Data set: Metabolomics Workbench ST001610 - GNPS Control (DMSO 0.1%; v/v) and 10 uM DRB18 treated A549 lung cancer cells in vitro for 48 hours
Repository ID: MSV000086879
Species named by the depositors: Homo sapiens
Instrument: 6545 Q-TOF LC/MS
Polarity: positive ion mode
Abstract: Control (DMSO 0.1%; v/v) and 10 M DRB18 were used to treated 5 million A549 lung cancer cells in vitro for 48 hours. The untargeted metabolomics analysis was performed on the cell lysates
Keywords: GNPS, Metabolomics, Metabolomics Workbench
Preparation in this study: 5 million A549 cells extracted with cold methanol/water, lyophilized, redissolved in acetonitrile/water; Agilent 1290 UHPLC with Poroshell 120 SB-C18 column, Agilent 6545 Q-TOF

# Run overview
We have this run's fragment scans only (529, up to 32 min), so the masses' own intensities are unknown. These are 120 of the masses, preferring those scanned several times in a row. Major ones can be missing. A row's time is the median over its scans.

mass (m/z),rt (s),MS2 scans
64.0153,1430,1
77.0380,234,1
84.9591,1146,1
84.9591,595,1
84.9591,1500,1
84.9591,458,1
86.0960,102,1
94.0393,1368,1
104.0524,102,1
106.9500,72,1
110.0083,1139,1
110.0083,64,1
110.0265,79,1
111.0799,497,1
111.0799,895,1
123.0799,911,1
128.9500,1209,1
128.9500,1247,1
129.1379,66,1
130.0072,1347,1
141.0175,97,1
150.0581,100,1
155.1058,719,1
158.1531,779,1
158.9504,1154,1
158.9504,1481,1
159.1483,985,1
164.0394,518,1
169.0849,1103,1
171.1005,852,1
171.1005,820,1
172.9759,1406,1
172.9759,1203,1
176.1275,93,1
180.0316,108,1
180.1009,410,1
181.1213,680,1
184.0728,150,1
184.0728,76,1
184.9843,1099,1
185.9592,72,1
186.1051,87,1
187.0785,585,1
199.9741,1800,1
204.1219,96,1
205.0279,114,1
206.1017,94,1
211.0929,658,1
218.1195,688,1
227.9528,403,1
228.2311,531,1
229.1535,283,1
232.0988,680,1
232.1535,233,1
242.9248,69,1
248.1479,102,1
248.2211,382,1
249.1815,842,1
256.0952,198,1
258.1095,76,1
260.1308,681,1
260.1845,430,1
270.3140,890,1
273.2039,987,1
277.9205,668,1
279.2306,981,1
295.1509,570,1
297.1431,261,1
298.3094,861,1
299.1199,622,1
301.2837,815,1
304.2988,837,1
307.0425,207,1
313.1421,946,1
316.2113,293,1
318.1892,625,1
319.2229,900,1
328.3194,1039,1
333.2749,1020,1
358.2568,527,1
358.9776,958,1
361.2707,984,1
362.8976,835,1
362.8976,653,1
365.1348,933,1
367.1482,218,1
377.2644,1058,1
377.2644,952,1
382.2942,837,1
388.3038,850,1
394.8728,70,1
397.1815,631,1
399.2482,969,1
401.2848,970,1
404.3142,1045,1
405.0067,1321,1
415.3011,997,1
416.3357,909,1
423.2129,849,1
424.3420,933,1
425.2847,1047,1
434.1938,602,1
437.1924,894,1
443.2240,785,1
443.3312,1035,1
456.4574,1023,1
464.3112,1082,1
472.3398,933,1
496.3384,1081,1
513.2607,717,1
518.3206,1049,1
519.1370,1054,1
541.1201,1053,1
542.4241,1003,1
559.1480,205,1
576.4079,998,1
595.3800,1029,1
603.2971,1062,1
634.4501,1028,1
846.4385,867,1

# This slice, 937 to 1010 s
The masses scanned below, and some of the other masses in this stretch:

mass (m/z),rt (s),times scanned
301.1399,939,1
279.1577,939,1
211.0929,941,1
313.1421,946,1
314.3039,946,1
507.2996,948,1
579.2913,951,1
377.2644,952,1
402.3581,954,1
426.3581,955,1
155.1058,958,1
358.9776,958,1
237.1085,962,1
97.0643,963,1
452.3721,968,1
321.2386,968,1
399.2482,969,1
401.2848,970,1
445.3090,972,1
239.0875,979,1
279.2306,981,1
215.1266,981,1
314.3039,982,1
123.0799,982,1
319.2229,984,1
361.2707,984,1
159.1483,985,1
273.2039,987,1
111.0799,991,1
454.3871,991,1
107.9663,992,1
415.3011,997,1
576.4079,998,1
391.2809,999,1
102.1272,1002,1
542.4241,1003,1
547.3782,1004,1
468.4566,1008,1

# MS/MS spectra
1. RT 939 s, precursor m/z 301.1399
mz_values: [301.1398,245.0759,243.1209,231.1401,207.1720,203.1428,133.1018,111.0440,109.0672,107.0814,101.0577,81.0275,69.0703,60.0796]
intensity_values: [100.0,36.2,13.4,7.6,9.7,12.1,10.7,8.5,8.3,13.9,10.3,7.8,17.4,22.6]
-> Ion formula probably C16H22NaO4+.

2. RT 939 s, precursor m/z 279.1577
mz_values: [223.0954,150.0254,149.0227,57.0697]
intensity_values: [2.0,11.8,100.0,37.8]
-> Tentatively Dibutyl phthalate, CCCCOC(=O)c1ccccc1C(=O)OCCCC or a related isomer (C16H22O4, [M+H]+). Estimated probability 0.55.
Assigned peaks: m/z 57.0697 C4H9+; m/z 149.0227 C8H5O3+

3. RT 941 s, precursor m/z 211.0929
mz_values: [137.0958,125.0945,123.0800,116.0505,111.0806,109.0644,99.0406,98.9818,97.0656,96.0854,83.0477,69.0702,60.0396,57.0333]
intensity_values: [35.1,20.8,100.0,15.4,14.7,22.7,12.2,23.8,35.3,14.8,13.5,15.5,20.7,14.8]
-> Small ions: 97.0656 C6H9O+, 69.0702 C5H9+, 57.0333 C3H5O+. Formula: undetermined. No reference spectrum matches.

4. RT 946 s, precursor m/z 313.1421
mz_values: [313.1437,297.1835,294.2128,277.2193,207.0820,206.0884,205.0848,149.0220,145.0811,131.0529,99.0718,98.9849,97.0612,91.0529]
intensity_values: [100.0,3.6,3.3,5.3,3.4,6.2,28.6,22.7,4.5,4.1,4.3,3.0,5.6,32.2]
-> Tentatively Benzyl butyl phthalate, CCCCOC(=O)c1ccccc1C(=O)OCc1ccccc1 or a related isomer (C19H20O4, [M+H]+). Estimated probability 0.56. Likely class: Benzene and substituted derivatives.
Assigned peaks: m/z 91.0529 C7H7+; m/z 149.0220 C8H5O3+; m/z 205.0848 C12H13O3+; m/z 313.1437 C19H21O4+ precursor

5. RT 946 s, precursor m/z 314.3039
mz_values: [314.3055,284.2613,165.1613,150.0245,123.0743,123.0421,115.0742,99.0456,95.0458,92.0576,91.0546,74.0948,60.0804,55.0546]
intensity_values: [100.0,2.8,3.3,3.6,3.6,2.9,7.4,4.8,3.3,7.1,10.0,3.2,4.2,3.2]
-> Ion formula probably C19H40NO2+.

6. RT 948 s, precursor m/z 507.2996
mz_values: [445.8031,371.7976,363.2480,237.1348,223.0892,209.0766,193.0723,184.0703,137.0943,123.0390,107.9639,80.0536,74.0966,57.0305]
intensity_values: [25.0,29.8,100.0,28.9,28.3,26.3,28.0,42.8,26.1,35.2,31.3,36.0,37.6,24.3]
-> Small ions: 74.0966 C4H12N+. Formula: undetermined. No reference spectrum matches.

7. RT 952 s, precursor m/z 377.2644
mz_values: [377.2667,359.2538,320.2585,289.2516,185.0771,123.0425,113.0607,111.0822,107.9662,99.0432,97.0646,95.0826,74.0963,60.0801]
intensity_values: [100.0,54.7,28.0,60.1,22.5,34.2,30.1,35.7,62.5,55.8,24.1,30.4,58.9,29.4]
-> Losses from the precursor: H2O to 359.2538. Small ions: 113.0607 C6H9O2+, 74.0963 C4H12N+, 60.0801 C3H10N+. Formula: undetermined. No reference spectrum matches.

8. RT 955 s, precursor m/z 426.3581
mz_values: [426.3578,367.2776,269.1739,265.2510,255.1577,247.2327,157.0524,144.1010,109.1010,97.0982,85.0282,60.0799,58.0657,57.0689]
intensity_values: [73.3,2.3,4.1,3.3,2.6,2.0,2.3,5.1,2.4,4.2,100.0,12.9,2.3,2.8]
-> Composition C25H48NO4+; not identified further. Estimated probability 1.00.
Assigned peaks: m/z 60.0799 C3H10N+; m/z 85.0282 C4H5O2+; m/z 144.1010 C7H14NO2+; m/z 269.1739 C15H25O4+; m/z 426.3578 C25H48NO4+ precursor

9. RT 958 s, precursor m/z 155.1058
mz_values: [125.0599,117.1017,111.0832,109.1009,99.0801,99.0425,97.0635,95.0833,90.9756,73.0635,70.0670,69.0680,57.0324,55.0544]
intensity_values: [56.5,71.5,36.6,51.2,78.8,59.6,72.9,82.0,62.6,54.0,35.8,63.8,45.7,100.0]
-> Losses from the precursor: CH2O2 to 109.1009, C4H8 to 99.0425. Small ions: 109.1009 C8H13+, 57.0324 C3H5O+, 55.0544 C4H7+. Formula: undetermined. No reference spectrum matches.

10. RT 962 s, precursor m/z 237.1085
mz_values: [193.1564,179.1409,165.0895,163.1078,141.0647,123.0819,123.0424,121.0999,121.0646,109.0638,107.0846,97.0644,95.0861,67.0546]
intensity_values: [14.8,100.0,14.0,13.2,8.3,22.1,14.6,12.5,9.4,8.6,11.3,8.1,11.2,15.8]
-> Losses from the precursor: C2H2O3 to 163.1078. Small ions: 95.0861 C7H11+, 67.0546 C5H7+. Formula: undetermined. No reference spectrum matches.

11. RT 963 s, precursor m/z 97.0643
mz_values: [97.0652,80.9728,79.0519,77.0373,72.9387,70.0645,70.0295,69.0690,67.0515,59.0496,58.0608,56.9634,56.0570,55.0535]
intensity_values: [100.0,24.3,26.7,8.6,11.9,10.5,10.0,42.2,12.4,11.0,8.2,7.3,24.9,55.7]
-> Losses from the precursor: CO to 69.0690, C2H2O to 55.0535. Small ions: 69.0690 C5H9+, 59.0496 C3H7O+, 55.0535 C4H7+. Formula: undetermined. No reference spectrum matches.

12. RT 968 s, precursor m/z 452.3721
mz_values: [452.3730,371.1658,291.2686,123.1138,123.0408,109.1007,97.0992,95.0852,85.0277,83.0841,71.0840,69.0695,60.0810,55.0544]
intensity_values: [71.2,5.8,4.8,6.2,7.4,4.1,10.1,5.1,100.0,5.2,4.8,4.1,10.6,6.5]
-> Composition C27H50NO4+; not identified further. Estimated probability 0.98.
Assigned peaks: m/z 55.0544 C4H7+; m/z 60.0810 C3H10N+; m/z 69.0695 C5H9+; m/z 83.0841 C6H11+; m/z 85.0277 C4H5O2+; m/z 95.0852 C7H11+; m/z 109.1007 C8H13+; m/z 291.2686 C20H35O+; m/z 452.3730 C27H50NO4+ precursor

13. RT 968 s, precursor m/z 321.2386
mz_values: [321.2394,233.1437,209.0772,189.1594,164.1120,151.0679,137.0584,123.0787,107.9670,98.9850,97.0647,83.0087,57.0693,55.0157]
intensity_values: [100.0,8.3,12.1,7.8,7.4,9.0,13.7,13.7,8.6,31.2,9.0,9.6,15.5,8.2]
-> Small ions: 57.0693 C4H9+. Formula: undetermined. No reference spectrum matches.

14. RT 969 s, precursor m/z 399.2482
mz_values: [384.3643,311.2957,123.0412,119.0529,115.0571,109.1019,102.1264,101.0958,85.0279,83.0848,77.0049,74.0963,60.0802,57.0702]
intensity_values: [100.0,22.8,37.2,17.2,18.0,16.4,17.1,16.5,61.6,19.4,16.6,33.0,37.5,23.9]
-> Small ions: 109.1019 C8H13+, 102.1264 C6H16N+, 83.0848 C6H11+, 74.0963 C4H12N+, 60.0802 C3H10N+, 57.0702 C4H9+. Formula: undetermined. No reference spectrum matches.

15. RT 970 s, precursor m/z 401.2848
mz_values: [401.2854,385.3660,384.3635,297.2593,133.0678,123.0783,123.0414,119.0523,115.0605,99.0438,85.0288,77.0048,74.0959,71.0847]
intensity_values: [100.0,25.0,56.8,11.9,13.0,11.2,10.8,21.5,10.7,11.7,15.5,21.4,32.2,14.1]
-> Small ions: 85.0288 C4H5O2+, 74.0959 C4H12N+, 71.0847 C5H11+. Formula: undetermined. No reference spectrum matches.

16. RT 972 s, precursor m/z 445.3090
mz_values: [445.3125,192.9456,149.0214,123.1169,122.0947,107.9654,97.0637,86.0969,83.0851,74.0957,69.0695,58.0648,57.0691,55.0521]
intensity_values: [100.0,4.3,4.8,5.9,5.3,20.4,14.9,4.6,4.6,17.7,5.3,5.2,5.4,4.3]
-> Small ions: 123.1169 C9H15+, 86.0969 C5H12N+, 83.0851 C6H11+, 74.0957 C4H12N+, 69.0695 C5H9+, 58.0648 C3H8N+, 57.0691 C4H9+. Often a marker: 86.0969 (leucine or isoleucine immonium); isomers are possible. Formula: undetermined. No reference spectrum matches.

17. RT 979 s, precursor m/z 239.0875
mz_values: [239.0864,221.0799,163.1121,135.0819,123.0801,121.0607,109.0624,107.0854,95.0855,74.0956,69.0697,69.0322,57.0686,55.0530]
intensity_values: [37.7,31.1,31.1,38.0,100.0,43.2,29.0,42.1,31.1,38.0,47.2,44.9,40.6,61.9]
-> Small ions: 107.0854 C8H11+, 95.0855 C7H11+, 69.0697 C5H9+, 57.0686 C4H9+, 55.0530 C4H7+. Formula: undetermined. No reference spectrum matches.

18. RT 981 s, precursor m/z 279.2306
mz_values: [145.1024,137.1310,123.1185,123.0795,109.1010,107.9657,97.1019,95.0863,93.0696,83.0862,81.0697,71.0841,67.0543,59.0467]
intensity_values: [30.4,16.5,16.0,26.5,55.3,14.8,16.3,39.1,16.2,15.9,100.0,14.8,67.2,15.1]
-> Composition C18H31O2+; not identified further. Estimated probability 1.00.
Assigned peaks: m/z 67.0543 C5H7+; m/z 81.0697 C6H9+; m/z 83.0862 C6H11+; m/z 93.0696 C7H9+; m/z 95.0863 C7H11+; m/z 97.1019 C7H13+; m/z 109.1010 C8H13+; m/z 123.0795 C8H11O+; m/z 137.1310 C10H17+

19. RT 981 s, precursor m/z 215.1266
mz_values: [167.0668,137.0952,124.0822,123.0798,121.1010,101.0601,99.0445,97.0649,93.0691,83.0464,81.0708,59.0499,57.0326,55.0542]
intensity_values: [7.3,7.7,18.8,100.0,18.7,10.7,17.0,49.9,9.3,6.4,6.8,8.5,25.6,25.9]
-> Ion C11H19O4+, likely [M+H]+ of C11H18O4; structure open. A better scan would help confirm this. Estimated probability 0.71.
Assigned peaks: m/z 55.0542 C4H7+; m/z 57.0326 C3H5O+; m/z 59.0499 C3H7O+; m/z 81.0708 C6H9+; m/z 93.0691 C7H9+; m/z 97.0649 C6H9O+; m/z 99.0445 C5H7O2+; m/z 101.0601 C5H9O2+; m/z 121.1010 C9H13+ (C2H6O4 lost); m/z 123.0798 C8H11O+ (C3H8O3 lost); m/z 137.0952 C9H13O+ (C2H6O3 lost)

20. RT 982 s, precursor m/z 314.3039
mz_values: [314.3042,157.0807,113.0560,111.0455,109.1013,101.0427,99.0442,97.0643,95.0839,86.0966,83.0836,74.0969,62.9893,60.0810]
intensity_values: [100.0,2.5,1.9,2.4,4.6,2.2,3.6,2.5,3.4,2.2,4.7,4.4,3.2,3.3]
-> Small ions: 109.1013 C8H13+, 86.0966 C5H12N+, 74.0969 C4H12N+, 60.0810 C3H10N+. Often a marker: 86.0966 (leucine or isoleucine immonium); isomers are possible. Formula: undetermined. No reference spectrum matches.

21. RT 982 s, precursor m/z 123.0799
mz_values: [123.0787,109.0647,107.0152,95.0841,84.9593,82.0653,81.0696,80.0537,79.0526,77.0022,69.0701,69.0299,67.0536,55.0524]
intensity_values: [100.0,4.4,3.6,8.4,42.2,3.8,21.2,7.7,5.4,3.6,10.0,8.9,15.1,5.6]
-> Ion formula probably C8H11O+.

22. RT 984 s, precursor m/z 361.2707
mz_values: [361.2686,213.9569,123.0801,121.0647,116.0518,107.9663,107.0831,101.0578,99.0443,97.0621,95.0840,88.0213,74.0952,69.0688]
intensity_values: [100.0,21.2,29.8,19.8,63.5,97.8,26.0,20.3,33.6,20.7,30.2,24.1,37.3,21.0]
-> Small ions: 74.0952 C4H12N+, 69.0688 C5H9+. Formula: undetermined. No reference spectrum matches.

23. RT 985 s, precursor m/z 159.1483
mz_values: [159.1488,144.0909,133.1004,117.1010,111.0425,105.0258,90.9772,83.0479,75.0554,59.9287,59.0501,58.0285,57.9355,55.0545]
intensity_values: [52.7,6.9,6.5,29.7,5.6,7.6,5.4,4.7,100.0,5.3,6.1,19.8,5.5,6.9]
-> Ion C8H19N2O+, likely [M+H]+ of C8H18N2O; structure open. Estimated probability 0.89.
Assigned peaks: m/z 55.0545 C4H7+; m/z 58.0285 C2H4NO+; m/z 59.0501 C3H7O+; m/z 75.0554 C2H7N2O+ (C6H12 lost); m/z 83.0479 C5H7O+; m/z 117.1010 C5H13N2O+ (C3H6 lost); m/z 159.1488 C8H19N2O+ precursor
Possible structures for C8H18N2O [M+H]+ (probability): methyl N,N'-di(propan-2-yl)carbamimidate, COC(=NC(C)C)NC(C)C 22%; N-[methyl(propyl)amino]-N-propylformamide, CCCN(C)N(C=O)CCC 4%; something else 74%

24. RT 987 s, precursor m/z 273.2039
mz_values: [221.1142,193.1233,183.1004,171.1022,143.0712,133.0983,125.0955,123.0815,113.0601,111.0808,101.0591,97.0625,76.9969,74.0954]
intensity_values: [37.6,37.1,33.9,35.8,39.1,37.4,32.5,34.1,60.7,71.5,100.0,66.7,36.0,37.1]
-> Ion formula probably C15H29O4+. Much of the strong signal is not assigned to this ion.

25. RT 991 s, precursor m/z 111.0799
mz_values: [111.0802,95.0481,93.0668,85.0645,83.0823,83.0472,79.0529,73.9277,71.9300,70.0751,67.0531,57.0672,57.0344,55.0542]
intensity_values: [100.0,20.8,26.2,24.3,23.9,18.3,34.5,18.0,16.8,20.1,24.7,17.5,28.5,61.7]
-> Losses from the precursor: CH4O to 79.0529. Small ions: 57.0344 C3H5O+, 55.0542 C4H7+. Formula: undetermined. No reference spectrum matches.

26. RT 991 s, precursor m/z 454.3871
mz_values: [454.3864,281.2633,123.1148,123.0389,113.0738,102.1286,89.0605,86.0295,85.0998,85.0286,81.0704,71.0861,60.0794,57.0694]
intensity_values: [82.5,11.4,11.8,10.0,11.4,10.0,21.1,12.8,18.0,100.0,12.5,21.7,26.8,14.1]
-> Fragments are those of a acylcarnitine. Mass fits CAR 20:1, C27H51NO4, as [M+H]+.
Assigned peaks: m/z 57.0694 C4H9+; m/z 60.0794 C3H10N+; m/z 71.0861 C5H11+; m/z 81.0704 C6H9+; m/z 85.0286 C4H5O2+; m/z 85.0998 C6H13+; m/z 102.1286 C6H16N+; m/z 454.3864 C27H52NO4+ precursor

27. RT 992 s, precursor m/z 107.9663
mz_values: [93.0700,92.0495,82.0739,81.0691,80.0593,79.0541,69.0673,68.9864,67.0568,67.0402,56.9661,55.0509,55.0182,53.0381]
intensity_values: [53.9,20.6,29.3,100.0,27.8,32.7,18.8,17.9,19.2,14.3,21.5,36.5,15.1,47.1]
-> Formula: undetermined. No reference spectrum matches.

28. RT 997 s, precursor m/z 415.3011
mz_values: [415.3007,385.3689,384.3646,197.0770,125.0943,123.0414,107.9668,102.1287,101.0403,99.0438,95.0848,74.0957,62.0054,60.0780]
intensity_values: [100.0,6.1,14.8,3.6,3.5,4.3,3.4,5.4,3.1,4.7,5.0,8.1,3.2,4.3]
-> Small ions: 102.1287 C6H16N+, 74.0957 C4H12N+. Formula: undetermined. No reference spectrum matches.

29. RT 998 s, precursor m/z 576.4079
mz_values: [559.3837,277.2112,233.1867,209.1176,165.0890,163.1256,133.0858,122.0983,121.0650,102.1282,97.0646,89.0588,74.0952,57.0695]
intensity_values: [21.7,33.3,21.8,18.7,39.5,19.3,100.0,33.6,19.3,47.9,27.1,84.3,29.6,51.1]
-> Ion formula probably C30H58NO9+. Estimated probability 0.90.
Assigned peaks: m/z 57.0695 C4H9+; m/z 89.0588 C4H9O2+; m/z 97.0646 C6H9O+; m/z 121.0650 C8H9O+; m/z 133.0858 C6H13O3+; m/z 209.1176 C12H17O3+; m/z 559.3837 C30H55O9+ (NH3 lost)

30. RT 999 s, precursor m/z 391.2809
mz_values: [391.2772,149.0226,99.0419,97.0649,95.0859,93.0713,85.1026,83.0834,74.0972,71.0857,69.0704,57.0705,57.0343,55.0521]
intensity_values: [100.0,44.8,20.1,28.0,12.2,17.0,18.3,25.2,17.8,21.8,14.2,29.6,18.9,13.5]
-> Small ions: 95.0859 C7H11+, 74.0972 C4H12N+, 71.0857 C5H11+, 69.0704 C5H9+, 57.0705 C4H9+, 57.0343 C3H5O+. Formula: undetermined. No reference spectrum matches.

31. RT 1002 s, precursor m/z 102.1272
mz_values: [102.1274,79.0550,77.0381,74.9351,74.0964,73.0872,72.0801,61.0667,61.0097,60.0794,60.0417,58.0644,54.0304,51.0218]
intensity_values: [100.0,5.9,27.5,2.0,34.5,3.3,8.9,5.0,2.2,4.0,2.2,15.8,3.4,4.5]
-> Ion C6H16N+, likely [M+H]+ of C6H15N; structure open. Estimated probability 0.87. Likely class: Organonitrogen compounds.
Assigned peaks: m/z 58.0644 C3H8N+ (C3H8 lost); m/z 60.0794 C3H10N+ (C3H6 lost); m/z 72.0801 C4H10N+ (C2H6 lost); m/z 74.0964 C4H12N+ (C2H4 lost); m/z 102.1274 C6H16N+ precursor
Possible structures for C6H15N [M+H]+ (probability): Triethylamine, CCN(CC)CC 11%; hexylamine, CCCCCCN 11%; 1,3-Dimethylbutylamine, CC(C)CC(C)N 5%; butan-2-yl-methanidyl-methylazanium, [CH2-][NH+](C)C(C)CC 4%; something else 69%

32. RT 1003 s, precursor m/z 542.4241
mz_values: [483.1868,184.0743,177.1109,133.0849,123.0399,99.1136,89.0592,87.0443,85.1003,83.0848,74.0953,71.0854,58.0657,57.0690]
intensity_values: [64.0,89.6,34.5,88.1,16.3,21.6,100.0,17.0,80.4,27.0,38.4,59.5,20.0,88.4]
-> Small ions: 89.0592 C4H9O2+, 87.0443 C4H7O2+, 85.1003 C6H13+, 83.0848 C6H11+, 74.0953 C4H12N+, 71.0854 C5H11+, 58.0657 C3H8N+, 57.0690 C4H9+. Often a marker: 89.0592 (polyethylene glycol unit); isomers are possible. Formula: undetermined. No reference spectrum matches.

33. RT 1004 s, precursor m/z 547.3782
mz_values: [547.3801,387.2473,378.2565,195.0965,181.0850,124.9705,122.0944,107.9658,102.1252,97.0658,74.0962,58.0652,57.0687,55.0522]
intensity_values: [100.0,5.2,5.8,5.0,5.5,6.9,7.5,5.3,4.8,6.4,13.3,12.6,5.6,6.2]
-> Ion formula probably C27H56NaO9+. This ion alone may not settle the call.

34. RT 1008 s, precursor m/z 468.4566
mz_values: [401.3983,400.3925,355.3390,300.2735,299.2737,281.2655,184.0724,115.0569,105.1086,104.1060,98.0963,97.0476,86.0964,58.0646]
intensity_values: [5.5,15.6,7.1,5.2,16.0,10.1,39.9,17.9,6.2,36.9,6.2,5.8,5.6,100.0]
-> Losses from the precursor: C5H8 to 400.3925. Small ions: 104.1060 C5H14NO+, 98.0963 C6H12N+, 86.0964 C5H12N+, 58.0646 C3H8N+. Often a marker: 104.1060 (choline); isomers are possible. Formula: undetermined. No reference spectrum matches.

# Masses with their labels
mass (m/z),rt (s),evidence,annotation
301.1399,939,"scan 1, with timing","probably [M+Na]+ of the molecule that gives 279.1577 (tentatively Dibutyl phthalate or an isomer), usually a lab contaminant"
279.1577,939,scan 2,"tentatively Dibutyl phthalate or an isomer, C16H22O4 [M+H]+, usually a lab contaminant"
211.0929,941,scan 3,unknown
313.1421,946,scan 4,"tentatively Benzyl butyl phthalate or an isomer, C19H20O4 [M+H]+, usually a lab contaminant"
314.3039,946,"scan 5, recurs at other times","tentatively C19H40NO2+ (perhaps background, or a peak's tail)"
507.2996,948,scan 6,unknown
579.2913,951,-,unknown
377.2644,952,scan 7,unknown
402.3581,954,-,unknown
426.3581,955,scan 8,C25H48NO4+
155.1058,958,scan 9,unknown
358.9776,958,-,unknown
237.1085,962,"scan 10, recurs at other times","unknown (perhaps background, or a peak's tail)"
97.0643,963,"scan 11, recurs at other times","unknown (perhaps background, or a peak's tail)"
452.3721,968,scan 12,C27H50NO4+
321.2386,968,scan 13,unknown
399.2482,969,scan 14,unknown
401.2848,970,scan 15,unknown
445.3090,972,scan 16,unknown
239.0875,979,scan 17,unknown
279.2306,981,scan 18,C18H31O2+
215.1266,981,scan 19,probably C11H18O4 [M+H]+
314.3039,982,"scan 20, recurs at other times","unknown (perhaps background, or a peak's tail)"
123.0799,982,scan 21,tentatively C8H11O+
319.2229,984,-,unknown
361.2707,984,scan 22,unknown
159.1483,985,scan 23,probably C8H18N2O [M+H]+
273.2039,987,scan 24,tentatively C15H29O4+ (the spectrum may be mixed)
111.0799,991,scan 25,unknown
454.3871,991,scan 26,"CAR 20:1, C27H51NO4 [M+H]+"
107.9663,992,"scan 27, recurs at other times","unknown (perhaps background, or a peak's tail)"
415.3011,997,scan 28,unknown
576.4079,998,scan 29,tentatively C30H58NO9+
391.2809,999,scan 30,unknown
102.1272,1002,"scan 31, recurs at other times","probably C6H15N [M+H]+ (perhaps background, or a peak's tail)"
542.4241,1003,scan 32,unknown
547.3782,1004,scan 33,tentatively C27H56NaO9+
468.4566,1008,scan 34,unknown

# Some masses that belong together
- At 939 s, 2 masses probably come from one molecule, tentatively Dibutyl phthalate or an isomer (C16H22O4), usually a lab contaminant: 279.1577 [M+H]+ and 301.1399 [M+Na]+.